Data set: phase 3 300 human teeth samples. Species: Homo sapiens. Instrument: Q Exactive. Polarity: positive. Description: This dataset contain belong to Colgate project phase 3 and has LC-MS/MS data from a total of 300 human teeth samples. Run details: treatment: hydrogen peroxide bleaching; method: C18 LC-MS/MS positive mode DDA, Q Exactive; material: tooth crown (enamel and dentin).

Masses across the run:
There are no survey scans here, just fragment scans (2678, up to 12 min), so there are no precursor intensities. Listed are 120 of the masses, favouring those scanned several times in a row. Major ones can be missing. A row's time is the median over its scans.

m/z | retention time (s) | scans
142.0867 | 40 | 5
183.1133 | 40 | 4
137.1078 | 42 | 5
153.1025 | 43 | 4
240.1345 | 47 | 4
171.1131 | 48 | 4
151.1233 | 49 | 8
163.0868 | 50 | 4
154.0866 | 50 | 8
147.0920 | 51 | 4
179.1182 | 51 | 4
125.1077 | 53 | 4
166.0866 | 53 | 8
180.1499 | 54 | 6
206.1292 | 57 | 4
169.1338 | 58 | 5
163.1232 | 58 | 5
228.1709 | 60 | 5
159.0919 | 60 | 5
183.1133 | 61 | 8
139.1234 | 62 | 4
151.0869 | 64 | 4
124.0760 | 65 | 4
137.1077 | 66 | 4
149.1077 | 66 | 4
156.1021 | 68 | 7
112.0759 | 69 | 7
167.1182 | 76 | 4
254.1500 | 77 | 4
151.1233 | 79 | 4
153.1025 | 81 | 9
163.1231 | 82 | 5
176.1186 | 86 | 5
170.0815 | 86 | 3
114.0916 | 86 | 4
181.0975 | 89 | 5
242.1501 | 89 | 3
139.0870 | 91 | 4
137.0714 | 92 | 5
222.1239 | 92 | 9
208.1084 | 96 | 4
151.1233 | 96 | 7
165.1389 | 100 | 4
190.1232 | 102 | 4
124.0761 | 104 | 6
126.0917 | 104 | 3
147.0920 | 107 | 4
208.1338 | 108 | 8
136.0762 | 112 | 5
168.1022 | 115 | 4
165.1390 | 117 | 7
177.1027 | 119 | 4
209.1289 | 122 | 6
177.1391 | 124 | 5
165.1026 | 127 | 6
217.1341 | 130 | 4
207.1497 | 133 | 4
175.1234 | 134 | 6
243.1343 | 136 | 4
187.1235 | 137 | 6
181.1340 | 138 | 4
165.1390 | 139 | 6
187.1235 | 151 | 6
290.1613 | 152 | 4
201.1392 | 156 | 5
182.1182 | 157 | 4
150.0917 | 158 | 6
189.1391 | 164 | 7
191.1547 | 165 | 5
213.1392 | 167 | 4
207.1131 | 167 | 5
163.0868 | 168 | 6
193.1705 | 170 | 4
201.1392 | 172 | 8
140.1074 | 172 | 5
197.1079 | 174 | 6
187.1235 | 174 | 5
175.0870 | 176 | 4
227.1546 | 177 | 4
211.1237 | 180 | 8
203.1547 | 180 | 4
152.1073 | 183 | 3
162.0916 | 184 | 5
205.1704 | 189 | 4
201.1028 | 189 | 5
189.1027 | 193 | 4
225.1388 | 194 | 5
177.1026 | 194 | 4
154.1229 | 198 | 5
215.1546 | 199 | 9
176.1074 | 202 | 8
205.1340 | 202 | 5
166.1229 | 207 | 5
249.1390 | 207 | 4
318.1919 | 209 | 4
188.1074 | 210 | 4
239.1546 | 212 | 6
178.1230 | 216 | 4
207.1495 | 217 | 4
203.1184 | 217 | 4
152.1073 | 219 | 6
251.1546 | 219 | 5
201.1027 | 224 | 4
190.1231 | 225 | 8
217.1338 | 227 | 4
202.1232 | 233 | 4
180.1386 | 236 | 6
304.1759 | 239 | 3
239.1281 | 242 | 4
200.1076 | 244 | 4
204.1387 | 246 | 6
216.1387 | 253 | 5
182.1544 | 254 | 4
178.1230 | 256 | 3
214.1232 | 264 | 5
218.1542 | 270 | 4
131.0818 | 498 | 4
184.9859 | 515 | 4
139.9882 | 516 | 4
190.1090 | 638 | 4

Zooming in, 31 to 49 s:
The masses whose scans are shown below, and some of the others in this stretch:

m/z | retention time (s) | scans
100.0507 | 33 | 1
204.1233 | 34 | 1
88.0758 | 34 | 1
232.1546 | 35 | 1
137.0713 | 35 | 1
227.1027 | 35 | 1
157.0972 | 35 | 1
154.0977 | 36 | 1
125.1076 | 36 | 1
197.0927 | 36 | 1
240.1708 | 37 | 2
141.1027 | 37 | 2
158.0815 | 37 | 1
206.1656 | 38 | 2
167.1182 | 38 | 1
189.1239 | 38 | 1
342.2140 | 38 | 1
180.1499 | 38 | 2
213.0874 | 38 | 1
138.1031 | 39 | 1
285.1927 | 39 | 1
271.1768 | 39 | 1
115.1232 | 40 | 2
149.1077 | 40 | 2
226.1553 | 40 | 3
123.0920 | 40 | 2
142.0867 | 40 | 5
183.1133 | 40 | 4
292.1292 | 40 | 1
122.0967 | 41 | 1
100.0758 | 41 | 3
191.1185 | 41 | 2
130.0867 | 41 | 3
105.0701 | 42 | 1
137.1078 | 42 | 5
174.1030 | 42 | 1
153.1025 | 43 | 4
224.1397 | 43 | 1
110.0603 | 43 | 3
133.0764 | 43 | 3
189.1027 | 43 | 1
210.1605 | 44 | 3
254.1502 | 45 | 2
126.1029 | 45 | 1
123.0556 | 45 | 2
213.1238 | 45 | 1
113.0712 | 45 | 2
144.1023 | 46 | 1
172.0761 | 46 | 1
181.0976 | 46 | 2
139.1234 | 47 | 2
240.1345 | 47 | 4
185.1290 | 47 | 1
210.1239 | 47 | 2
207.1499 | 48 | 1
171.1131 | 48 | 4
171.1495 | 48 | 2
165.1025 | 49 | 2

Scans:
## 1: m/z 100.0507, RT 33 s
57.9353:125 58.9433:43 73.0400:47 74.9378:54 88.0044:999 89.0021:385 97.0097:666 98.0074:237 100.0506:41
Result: Ion formula C3H6N3O+; adduct and structure open. A better scan would help confirm this. Some main peaks are unassigned, so the spectrum may be mixed.

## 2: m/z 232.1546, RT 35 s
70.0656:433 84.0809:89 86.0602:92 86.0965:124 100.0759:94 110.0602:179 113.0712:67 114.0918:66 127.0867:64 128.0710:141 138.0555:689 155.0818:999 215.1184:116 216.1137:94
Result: Mass differences fit C6H10O4 to 86.0965. Low-mass fragments fit 128.0710 C6H10NO2+, 100.0759 C5H10NO+, 86.0965 C5H12N+, 86.0602 C4H8NO+, 70.0656 C4H8N+. Possible markers: 70.0656 (proline immonium). Formula: undetermined. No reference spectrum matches.

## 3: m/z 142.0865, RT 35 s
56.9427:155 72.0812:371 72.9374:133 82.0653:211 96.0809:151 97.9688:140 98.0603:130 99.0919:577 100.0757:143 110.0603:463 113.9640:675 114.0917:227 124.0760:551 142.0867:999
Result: Mass differences fit H2O to 124.0760, CO to 114.0917, CH4O to 110.0603, C2H4O2 to 82.0653. Likely formula C7H11NO2 ([M+H]+, ion C7H12NO2+). (p = 0.87)

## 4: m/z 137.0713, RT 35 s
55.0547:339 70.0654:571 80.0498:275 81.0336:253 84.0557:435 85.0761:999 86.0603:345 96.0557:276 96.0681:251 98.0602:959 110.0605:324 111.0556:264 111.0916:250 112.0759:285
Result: Mass differences fit HCN to 110.0605. Tentative composition C7H9N2O+. (p = 0.72)

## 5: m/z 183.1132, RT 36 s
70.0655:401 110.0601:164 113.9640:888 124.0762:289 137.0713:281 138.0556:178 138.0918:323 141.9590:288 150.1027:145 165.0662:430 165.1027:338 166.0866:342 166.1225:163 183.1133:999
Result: Mass differences fit NH3 to 166.0866, H2O to 165.1027, CH3NO to 138.0918, C2H6O to 137.0713. Tentative composition C9H15N2O2+. A better scan would help confirm this. (p = 0.85)

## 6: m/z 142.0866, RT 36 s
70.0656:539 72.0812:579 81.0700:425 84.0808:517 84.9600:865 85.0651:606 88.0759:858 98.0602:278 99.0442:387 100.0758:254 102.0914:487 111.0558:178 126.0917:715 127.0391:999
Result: Mass differences fit C2H2O to 100.0758. Ion formula C7H12NO2+; adduct and structure open. (p = 0.91)

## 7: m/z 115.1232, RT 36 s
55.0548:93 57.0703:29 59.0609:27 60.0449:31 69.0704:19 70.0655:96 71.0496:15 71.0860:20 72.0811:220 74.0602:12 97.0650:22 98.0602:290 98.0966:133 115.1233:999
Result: Mass differences fit NH3 to 98.0966, C2H7N to 70.0655. Ion formula C6H15N2+; adduct and structure open. (p = 1.00)

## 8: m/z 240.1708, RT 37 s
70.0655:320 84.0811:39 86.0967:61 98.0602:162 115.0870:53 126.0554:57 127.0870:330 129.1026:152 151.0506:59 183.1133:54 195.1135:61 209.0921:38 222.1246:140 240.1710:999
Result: Mass differences fit C2H7N to 195.1135. Tentative composition C12H22N3O2+. (p = 0.69)

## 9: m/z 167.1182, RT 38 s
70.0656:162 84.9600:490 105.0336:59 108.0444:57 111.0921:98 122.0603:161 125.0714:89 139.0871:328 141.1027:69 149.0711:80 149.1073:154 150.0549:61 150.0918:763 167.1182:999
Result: Mass differences fit NH3 to 150.0918, H2O to 149.1073, C2H4 to 139.0871, C2H7N to 122.0603. Likely formula C9H14N2O ([M+H]+, ion C9H15N2O+). (p = 0.85)

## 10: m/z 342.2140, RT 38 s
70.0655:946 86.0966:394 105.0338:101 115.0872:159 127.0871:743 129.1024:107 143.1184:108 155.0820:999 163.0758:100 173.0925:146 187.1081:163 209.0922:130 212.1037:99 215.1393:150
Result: Likely formula C15H27N5O4 ([M+H]+, ion C15H28N5O4+). (p = 0.87)

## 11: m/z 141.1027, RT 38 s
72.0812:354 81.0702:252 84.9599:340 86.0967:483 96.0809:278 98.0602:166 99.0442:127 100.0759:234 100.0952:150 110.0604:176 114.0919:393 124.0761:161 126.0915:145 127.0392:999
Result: Mass differences fit NH3 to 124.0761, HCN to 114.0919, CH5N to 110.0604, CH3NO to 96.0809. Tentative composition C7H13N2O+. (p = 0.88)

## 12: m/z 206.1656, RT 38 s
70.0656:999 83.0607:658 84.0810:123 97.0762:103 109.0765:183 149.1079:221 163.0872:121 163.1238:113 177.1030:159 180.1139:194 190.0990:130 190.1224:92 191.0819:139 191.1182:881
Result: Ion formula C12H20N3+; adduct and structure open. A better scan would help confirm this. (p = 0.93)

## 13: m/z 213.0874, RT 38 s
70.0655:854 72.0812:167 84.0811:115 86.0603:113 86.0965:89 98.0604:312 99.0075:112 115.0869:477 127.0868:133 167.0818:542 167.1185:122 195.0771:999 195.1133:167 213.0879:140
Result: Mass differences fit H2O to 195.0771, CH2O2 to 167.0818, C3H2O3 to 127.0868. Tentatively 4-oxo-4-[(2-oxopiperidin-3-yl)amino]but-2-enoic acid, O=C(O)C=CC(=O)NC1CCCNC1=O or a related isomer (C9H12N2O4, [M+H]+). (p = 0.51). Class: Carboxylic acids and derivatives.
Possible structures for C9H12N2O4 [M+H]+ (probability):
- 4-oxo-4-[(2-oxopiperidin-3-yl)amino]but-2-enoic acid, O=C(O)C=CC(=O)NC1CCCNC1=O: 0.20
- not listed: 0.80

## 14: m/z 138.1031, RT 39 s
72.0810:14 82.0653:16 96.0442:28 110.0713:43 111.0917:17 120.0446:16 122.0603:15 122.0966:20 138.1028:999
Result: Mass differences fit HCN to 111.0917, C2H4 to 110.0713. Likely formula C7H11N3 ([M+H]+, ion C7H12N3+). (p = 0.74)

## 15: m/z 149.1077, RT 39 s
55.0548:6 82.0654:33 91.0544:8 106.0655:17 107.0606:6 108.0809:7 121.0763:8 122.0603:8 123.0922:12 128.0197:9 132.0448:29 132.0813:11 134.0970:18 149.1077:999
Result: Ion formula C9H13N2+; adduct and structure open. (p = 0.95)

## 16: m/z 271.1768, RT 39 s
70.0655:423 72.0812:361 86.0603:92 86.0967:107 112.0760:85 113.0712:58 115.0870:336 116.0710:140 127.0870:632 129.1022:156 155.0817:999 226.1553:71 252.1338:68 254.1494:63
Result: Likely formula C12H22N4O3 ([M+H]+, ion C12H23N4O3+). (p = 0.72).
Possible structures for C12H22N4O3 [M+H]+ (probability):
- CC(C)C(NC(=O)CN)C(=O)N1CCCC1C(N)=O (in silico): 0.13
- CC(C)C(N)C(=O)NCC(=O)N1CCCC1C(N)=O (in silico): 0.03
- not listed: 0.84

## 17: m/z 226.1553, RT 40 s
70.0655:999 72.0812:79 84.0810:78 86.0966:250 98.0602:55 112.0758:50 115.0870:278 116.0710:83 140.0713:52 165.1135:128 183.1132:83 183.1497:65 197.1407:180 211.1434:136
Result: Tentative composition C11H20N3O2+. (p = 0.61)

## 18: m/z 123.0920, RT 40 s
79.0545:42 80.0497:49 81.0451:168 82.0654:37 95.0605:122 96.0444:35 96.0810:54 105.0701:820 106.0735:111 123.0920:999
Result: Mass differences fit C2H4 to 95.0605, C3H6 to 81.0451. Likely formula C7H10N2 ([M+H]+, ion C7H11N2+).

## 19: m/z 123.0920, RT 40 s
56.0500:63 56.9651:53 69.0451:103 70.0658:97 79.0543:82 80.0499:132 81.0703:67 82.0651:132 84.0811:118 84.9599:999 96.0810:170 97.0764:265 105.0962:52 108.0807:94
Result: Mass differences fit HCN to 96.0810. Tentative composition C7H11N2+. Some main peaks are unassigned, so the spectrum may be mixed.

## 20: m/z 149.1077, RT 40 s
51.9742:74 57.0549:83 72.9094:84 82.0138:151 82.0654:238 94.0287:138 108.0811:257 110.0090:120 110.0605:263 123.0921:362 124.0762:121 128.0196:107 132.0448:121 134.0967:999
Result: Ion formula C9H13N2+; adduct and structure open.

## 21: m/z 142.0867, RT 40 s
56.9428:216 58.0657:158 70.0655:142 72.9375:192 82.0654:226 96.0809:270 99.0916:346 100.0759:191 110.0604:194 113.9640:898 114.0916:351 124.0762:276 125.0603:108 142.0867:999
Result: Mass differences fit H2O to 124.0762, CO to 114.0916, CH2O2 to 96.0809, C2H4O2 to 82.0654. Likely formula C7H11NO2 ([M+H]+, ion C7H12NO2+). (p = 0.87)

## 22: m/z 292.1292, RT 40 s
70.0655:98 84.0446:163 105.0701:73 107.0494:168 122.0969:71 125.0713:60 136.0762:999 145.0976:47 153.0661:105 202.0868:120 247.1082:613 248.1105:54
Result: Mass differences fit CH3NO to 247.1082. Tentative composition C14H18N3O4+. (p = 0.76) Class: Carboxylic acids and derivatives.

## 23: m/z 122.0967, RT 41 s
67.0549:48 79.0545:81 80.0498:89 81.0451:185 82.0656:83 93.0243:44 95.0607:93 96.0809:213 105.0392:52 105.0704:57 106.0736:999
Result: Likely formula C8H11N ([M+H]+, ion C8H12N+). Some main peaks are unassigned, so the spectrum may be mixed.

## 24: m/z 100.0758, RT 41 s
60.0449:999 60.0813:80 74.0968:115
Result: Ion formula C5H10NO+; adduct and structure open. (p = 0.97)

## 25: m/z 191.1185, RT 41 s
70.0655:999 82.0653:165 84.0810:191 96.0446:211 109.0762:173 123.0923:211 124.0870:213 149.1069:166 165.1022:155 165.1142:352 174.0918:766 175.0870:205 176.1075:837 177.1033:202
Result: Tentative composition C11H15N2O+. (p = 0.88)

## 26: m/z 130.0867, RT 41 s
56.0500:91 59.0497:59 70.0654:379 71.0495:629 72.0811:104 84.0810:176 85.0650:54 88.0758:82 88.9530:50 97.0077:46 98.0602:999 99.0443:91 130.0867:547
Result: Mass differences fit CH4O to 98.0602, CH2O2 to 84.0810, C2H4O2 to 70.0654. Likely formula C6H11NO2 ([M+H]+, ion C6H12NO2+). (p = 0.77)

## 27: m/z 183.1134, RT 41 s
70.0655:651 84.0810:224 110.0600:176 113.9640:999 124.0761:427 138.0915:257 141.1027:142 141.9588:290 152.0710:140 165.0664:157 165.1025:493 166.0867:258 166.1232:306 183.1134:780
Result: Mass differences fit NH3 to 166.0867, H2O to 165.1025, C2H2O to 141.1027, CH3NO to 138.0915. Tentative composition C9H15N2O2+. A better scan would help confirm this. (p = 0.82)

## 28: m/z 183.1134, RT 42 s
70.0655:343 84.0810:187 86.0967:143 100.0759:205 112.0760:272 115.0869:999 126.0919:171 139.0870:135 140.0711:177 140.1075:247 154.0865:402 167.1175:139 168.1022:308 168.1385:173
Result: Mass differences fit HNCO to 140.1075. Tentative composition C9H15N2O2+. (p = 0.76)

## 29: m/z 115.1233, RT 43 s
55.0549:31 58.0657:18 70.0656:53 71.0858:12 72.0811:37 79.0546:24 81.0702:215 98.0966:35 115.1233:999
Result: Mass differences fit NH3 to 98.0966, C2H7N to 70.0656. Likely formula C6H14N2 ([M+H]+, ion C6H15N2+).

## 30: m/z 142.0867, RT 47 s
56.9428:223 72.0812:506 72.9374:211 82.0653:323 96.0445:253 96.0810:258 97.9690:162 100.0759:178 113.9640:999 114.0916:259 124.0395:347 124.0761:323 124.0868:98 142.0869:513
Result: Mass differences fit H2O to 124.0761, CO to 114.0916, CH2O2 to 96.0810, C2H4O2 to 82.0653. Likely formula C7H11NO2 ([M+H]+, ion C7H12NO2+). (p = 0.83)

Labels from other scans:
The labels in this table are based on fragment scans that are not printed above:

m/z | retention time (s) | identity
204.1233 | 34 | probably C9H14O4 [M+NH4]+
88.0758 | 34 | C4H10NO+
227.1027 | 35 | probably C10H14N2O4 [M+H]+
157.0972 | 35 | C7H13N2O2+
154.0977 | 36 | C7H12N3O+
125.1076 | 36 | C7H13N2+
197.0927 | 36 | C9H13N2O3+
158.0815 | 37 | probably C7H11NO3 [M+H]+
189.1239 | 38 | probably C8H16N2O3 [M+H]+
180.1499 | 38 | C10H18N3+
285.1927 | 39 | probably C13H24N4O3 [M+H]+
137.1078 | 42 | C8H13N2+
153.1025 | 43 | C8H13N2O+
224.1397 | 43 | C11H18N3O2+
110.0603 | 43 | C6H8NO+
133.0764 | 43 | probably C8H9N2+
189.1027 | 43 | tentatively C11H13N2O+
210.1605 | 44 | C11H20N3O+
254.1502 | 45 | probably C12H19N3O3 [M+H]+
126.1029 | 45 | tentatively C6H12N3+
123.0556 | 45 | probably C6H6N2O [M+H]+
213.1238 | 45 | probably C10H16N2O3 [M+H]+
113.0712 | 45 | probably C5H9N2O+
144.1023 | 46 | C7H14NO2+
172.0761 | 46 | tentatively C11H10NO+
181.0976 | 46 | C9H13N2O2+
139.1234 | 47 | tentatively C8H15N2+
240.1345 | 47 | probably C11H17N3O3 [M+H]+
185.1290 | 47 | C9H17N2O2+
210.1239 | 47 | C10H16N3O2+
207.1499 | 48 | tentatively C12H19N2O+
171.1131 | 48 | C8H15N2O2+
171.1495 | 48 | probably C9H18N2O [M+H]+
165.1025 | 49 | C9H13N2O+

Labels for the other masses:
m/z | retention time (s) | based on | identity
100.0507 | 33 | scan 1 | probably C3H6N3O+ (the spectrum may be mixed)
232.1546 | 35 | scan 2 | no label
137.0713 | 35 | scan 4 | tentatively C7H9N2O+
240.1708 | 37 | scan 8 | tentatively C12H22N3O2+
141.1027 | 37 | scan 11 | tentatively C7H13N2O+
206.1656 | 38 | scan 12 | probably C12H20N3+
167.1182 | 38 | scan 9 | probably C9H14N2O [M+H]+
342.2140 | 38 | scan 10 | probably C15H27N5O4 [M+H]+
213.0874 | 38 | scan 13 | tentatively 4-oxo-4-[(2-oxopiperidin-3-yl)amino]but-2-enoic acid or an isomer, C9H12N2O4 [M+H]+
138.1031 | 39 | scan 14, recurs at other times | probably C7H11N3 [M+H]+ (perhaps background, or a peak's tail)
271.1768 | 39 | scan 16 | probably C12H22N4O3 [M+H]+
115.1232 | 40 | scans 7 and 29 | probably C6H14N2 [M+H]+
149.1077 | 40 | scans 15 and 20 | C9H13N2+
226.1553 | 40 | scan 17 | tentatively C11H20N3O2+
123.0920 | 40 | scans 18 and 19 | probably C7H10N2 [M+H]+
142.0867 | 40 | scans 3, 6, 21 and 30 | probably C7H11NO2 [M+H]+
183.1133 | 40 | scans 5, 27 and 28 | tentatively C9H15N2O2+
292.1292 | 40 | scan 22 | tentatively C14H18N3O4+
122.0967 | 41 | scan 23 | probably C8H11N [M+H]+ (the spectrum may be mixed)
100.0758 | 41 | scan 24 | C5H10NO+
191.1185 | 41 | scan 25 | tentatively C11H15N2O+
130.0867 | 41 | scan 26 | probably C6H11NO2 [M+H]+
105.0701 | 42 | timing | probably [M+H-NH3]+ of the molecule that gives 122.0967 (C8H11N)
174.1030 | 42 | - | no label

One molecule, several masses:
- At 41 s, 2 masses probably come from one molecule, C8H11N: 122.0967 [M+H]+ and 105.0701 [M+H-NH3]+.